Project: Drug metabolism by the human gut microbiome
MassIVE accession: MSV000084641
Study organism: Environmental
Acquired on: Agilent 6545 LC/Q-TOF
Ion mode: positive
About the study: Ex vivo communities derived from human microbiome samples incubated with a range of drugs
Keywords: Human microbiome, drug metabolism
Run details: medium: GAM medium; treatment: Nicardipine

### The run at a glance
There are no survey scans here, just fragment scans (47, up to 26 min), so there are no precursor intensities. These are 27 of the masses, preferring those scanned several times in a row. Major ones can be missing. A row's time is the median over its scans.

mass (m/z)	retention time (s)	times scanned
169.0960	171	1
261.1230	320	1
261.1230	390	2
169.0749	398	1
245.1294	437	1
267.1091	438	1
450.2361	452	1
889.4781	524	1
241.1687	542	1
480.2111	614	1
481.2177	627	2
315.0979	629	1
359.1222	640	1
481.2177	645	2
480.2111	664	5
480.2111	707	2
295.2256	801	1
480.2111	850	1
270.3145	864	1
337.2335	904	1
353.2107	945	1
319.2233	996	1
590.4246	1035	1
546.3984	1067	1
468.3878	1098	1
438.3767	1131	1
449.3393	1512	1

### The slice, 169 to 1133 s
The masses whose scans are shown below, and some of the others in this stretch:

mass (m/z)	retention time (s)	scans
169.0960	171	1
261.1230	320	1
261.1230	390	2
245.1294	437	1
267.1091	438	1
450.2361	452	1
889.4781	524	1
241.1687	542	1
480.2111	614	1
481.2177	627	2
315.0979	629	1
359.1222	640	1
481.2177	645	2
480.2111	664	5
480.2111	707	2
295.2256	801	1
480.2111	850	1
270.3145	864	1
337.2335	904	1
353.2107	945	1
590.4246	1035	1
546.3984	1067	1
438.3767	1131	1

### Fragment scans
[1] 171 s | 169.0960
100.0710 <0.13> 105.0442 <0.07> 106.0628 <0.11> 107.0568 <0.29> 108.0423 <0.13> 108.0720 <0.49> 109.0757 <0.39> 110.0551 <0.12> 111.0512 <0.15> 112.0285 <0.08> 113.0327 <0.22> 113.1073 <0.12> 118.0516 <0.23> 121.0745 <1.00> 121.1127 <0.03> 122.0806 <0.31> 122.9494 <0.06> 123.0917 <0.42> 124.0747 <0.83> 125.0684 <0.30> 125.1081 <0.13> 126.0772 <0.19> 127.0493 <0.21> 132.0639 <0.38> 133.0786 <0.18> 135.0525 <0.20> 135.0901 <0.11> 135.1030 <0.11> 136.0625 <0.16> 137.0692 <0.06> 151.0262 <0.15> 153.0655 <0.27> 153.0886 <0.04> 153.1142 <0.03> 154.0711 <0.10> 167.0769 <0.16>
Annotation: Tentative composition C8H13N2O2+. (p = 0.53).
Annotated peaks: 105.0442 = C6H5N2+; 109.0757 = C6H9N2+ loss of C2H4O2; 113.0327 = C4H5N2O2+ loss of C4H8; 113.1073 = C6H13N2+ loss of C2O2; 121.0745 = C7H9N2+ loss of CH4O2; 123.0917 = C7H11N2+ loss of CH2O2; 124.0747 = C7H10NO+ loss of CH3NO; 127.0493 = C5H7N2O2+ loss of C3H6; 137.0692 = C7H9N2O+ loss of CH4O; 153.0655 = C7H9N2O2+ loss of CH4

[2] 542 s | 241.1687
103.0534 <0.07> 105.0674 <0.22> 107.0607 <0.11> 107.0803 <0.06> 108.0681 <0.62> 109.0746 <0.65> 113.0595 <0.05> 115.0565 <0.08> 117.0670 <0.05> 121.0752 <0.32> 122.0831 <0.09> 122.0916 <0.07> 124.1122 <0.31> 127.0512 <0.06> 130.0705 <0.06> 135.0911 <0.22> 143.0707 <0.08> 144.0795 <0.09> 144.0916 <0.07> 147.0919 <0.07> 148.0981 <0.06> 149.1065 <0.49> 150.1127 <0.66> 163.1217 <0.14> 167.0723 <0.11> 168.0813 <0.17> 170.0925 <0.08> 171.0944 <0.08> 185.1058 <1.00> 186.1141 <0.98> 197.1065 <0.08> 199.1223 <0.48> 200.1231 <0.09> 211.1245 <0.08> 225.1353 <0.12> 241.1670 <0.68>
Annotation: Tentative composition C16H21N2+. (p = 0.67).
Annotated peaks: 103.0534 = C8H7+; 107.0607 = C6H7N2+; 109.0746 = C6H9N2+; 121.0752 = C7H9N2+; 124.1122 = C8H14N+; 135.0911 = C8H11N2+; 144.0795 = C10H10N+ loss of C6H11N; 147.0919 = C9H11N2+ loss of C7H10; 149.1065 = C9H13N2+ loss of C7H8; 163.1217 = C10H15N2+ loss of C6H6; 168.0813 = C12H10N+ loss of C4H11N; 185.1058 = C12H13N2+ loss of C4H8; 197.1065 = C13H13N2+ loss of C3H8; 199.1223 = C13H15N2+ loss of C3H6; 241.1670 = precursor

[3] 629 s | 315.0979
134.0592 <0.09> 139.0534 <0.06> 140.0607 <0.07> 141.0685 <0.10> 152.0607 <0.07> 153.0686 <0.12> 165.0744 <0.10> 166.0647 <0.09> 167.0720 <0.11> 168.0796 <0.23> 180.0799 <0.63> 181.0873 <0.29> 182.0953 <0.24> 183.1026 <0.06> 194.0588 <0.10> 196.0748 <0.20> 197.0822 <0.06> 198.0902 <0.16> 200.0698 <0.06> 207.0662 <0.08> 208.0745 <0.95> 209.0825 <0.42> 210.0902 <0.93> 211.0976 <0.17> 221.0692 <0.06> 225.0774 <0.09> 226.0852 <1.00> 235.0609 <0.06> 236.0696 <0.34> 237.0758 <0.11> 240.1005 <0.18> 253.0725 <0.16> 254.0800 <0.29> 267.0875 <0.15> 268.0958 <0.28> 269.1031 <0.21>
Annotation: Tentative composition C16H15N2O5+. (p = 0.70).
Candidates, with the chance of each: COC(=O)C1=C(C)NC(C)=C(C(=O)O)C1c1cccc([N+](=O)[O-])c1 as [M+H-H2O]+: 0.16; COC(=O)c1cc(-c2cccc([N+](=O)[O-])c2)c(=O)n2c1CCC2 as [M+H]+: 0.08; COC(=O)c1c(C)nc(C)c(C=O)c1-c1cccc([N+](=O)[O-])c1 as [M+H]+ (in silico): 0.03; none of these: 0.73
Annotated peaks: 134.0592 = C8H8NO+; 139.0534 = C11H7+; 141.0685 = C11H9+; 153.0686 = C12H9+; 166.0647 = C12H8N+; 168.0796 = C12H10N+; 180.0799 = C13H10N+; 182.0953 = C13H12N+; 194.0588 = C13H8NO+; 196.0748 = C13H10NO+; 198.0902 = C13H12NO+; 200.0698 = C12H10NO2+; 208.0745 = C14H10NO+; 210.0902 = C14H12NO+; 221.0692 = C14H9N2O+ loss of C2H6O4; 226.0852 = C14H12NO2+ loss of C2H3NO3; 236.0696 = C15H10NO2+ loss of CH5NO3; 240.1005 = C15H14NO2+ loss of CHNO3; 254.0800 = C15H12NO3+ loss of CH3NO2

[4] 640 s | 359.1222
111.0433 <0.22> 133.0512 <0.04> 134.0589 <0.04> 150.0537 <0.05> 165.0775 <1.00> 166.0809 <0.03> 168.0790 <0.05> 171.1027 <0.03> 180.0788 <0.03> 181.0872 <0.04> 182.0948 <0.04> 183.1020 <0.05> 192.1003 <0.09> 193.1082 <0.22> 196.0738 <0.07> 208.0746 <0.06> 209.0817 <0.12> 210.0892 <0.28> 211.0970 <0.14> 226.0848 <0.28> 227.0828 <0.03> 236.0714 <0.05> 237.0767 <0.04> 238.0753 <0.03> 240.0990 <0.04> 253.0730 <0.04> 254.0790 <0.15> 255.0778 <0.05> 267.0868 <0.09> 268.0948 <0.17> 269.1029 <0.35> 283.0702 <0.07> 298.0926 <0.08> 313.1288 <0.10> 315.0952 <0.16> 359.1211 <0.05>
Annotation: Tentative composition C18H19N2O6+. (p = 0.79).
Annotated peaks: 111.0433 = C6H7O2+; 134.0589 = C8H8NO+; 150.0537 = C8H8NO2+; 168.0790 = C12H10N+; 182.0948 = C13H12N+; 183.1020 = C10H15O3+; 192.1003 = C11H14NO2+; 196.0738 = C13H10NO+; 208.0746 = C14H10NO+; 210.0892 = C14H12NO+; 211.0970 = C11H15O4+; 226.0848 = C14H12NO2+; 236.0714 = C15H10NO2+; 254.0790 = C15H12NO3+; 267.0868 = C13H15O6+ loss of C5H4N2; 268.0948 = C16H14NO3+ loss of C2H5NO3; 283.0702 = C15H11N2O4+ loss of C3H8O2; 315.0952 = C16H15N2O5+ loss of C2H4O; 359.1211 = precursor

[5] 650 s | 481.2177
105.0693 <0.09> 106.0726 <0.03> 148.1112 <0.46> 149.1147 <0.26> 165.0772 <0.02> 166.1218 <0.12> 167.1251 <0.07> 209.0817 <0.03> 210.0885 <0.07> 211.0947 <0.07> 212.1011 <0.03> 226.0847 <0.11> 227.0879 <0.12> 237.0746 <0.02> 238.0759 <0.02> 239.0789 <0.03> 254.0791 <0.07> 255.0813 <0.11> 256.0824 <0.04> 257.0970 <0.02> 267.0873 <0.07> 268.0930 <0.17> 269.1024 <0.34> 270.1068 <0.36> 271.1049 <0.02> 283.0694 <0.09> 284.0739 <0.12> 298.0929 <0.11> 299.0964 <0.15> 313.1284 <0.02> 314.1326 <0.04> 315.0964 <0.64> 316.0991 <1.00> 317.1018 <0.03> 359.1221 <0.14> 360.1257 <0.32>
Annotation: Small ions: 148.1112 C10H14N+, 105.0693 C8H9+. No formula scored well. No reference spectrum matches.

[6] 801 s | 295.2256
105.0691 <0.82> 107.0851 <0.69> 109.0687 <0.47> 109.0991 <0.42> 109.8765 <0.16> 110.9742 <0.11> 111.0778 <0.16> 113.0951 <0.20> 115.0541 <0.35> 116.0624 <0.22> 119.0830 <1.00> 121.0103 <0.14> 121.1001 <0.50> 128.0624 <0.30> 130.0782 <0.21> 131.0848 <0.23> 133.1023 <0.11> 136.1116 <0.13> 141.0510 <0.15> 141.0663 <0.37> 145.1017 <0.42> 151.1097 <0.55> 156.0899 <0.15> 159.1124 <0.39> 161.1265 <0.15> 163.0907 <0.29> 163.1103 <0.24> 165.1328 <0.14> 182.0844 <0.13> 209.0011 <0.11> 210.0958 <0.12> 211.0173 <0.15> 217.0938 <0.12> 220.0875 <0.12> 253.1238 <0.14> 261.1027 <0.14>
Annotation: Small ions: 107.0851 C8H11+, 105.0691 C8H9+. No formula scored well. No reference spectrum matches.

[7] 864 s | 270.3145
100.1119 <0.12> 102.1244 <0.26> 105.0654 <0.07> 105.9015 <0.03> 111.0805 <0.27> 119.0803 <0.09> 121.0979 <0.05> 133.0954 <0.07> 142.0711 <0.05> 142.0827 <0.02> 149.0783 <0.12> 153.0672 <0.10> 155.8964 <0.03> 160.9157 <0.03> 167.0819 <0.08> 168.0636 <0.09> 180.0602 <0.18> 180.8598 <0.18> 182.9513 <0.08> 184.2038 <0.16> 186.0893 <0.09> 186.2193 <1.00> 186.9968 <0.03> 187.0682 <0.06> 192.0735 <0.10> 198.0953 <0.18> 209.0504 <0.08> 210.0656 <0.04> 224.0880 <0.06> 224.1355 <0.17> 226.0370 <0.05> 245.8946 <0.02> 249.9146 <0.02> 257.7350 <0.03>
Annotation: Tentative composition C18H40N+.

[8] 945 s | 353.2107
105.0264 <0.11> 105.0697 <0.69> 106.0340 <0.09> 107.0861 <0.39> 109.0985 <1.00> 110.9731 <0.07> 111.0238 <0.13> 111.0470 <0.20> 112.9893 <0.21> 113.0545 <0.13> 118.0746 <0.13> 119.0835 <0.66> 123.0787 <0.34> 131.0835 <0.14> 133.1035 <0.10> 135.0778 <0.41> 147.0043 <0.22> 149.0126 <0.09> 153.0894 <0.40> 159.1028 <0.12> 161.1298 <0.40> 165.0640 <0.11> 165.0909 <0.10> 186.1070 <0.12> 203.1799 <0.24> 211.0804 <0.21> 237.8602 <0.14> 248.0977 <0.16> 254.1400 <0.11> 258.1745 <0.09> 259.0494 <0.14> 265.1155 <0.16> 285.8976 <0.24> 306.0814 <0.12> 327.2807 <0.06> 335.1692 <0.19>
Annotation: Tentative composition C23H29O3+. Some main peaks are unassigned, so the spectrum may be mixed.

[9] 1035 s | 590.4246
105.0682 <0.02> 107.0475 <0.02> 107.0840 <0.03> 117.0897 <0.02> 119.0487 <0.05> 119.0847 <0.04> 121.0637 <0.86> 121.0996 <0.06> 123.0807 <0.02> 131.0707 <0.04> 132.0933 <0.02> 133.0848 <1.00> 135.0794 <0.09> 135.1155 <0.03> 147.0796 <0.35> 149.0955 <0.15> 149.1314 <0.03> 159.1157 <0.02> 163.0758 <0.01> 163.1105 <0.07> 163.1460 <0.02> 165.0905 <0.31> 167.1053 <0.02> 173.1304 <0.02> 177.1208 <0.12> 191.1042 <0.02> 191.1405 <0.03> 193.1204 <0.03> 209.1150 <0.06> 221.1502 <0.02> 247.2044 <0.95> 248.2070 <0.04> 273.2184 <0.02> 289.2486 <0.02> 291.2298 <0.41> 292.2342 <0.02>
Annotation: Candidate ion formulas, none certain: C31H60NO9+ 0.52. If C31H60NO9+: assigned ions: 291.2298 C19H31O2+, 247.2044 C17H27O+, 209.1150 C12H17O3+, 165.0905 C10H13O2+, 163.1105 C11H15O+, 149.0955 C10H13O+, 147.0796 C10H11O+, 135.0794 C9H11O+, 121.0996 C9H13+, 121.0637 C8H9O+, 119.0487 C8H7O+. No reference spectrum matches.

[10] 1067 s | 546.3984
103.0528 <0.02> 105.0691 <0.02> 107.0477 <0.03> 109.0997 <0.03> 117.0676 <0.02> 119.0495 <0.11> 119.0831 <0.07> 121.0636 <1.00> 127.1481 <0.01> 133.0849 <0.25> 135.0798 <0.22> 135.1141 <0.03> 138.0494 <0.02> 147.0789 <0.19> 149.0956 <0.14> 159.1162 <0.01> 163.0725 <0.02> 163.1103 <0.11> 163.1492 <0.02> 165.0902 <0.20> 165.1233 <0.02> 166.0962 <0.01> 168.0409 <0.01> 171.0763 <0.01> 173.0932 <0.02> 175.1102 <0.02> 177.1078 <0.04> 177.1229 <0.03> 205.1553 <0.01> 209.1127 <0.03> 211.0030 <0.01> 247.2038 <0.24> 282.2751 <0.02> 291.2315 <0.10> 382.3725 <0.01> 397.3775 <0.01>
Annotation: Tentatively CCCCCCCCCc1ccc(OCCOCCOCCOCCOCCOCCOCCO)cc1 (C29H52O8, [M+NH4]+). (p = 0.53).
Candidates for C29H52O8 [M+NH4]+, with the chance of each: CCCCCCCCCc1ccc(OCCOCCOCCOCCOCCOCCOCCO)cc1: 0.53; CCCCCCCCCc1ccccc1OCCOCCOCCOCCOCCOCCOCCO: 0.05; none of these: 0.42
Annotated peaks: 119.0495 = C8H7O+; 121.0636 = C8H9O+; 135.0798 = C9H11O+; 147.0789 = C10H11O+; 149.0956 = C10H13O+; 163.1103 = C11H15O+; 165.0902 = C10H13O2+; 247.2038 = C17H27O+; 291.2315 = C19H31O2+

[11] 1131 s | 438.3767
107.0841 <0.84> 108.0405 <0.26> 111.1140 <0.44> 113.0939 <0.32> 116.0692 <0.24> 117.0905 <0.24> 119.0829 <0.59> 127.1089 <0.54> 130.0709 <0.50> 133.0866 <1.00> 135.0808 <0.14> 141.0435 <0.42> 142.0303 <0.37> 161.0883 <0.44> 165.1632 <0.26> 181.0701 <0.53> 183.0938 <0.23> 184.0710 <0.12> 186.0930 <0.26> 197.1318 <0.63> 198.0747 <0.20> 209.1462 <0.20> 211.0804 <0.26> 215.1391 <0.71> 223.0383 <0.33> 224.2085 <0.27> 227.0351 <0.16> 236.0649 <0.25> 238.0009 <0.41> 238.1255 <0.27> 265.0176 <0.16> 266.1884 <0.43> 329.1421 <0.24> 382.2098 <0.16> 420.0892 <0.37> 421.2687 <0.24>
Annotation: Small ions: 165.1632 C12H21+, 135.0808 C9H11O+, 116.0692 C5H10NO2+. No formula scored well. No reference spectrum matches.

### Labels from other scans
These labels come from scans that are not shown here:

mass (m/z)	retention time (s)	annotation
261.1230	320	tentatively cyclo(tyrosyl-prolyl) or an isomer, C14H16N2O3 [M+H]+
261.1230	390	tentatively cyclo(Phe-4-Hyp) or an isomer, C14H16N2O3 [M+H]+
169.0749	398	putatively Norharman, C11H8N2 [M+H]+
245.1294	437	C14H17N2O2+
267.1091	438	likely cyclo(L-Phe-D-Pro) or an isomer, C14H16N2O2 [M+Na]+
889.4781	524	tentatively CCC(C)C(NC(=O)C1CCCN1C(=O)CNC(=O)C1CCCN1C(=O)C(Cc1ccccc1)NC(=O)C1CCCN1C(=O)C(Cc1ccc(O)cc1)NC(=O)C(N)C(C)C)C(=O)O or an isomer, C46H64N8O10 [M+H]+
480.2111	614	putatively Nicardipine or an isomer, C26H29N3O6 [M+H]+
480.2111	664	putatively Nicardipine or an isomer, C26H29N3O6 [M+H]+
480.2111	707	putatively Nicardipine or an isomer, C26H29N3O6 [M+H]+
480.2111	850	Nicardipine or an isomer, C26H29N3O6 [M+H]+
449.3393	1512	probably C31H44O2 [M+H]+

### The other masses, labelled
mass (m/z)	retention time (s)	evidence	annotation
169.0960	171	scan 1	tentatively C8H13N2O2+
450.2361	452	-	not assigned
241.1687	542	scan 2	tentatively C16H21N2+
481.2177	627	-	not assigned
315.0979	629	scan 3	tentatively C16H15N2O5+
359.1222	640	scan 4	tentatively C18H19N2O6+
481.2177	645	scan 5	not assigned
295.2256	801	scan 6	not assigned
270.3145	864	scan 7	tentatively C18H40N+
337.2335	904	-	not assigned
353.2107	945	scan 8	tentatively C23H29O3+ (the spectrum may be mixed)
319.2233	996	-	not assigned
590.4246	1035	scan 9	not assigned
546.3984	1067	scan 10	tentatively CCCCCCCCCc1ccc(OCCOCCOCCOCCOCCOCCOCCO)cc1, C29H52O8 [M+NH4]+, usually a lab contaminant
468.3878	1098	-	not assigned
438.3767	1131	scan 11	not assigned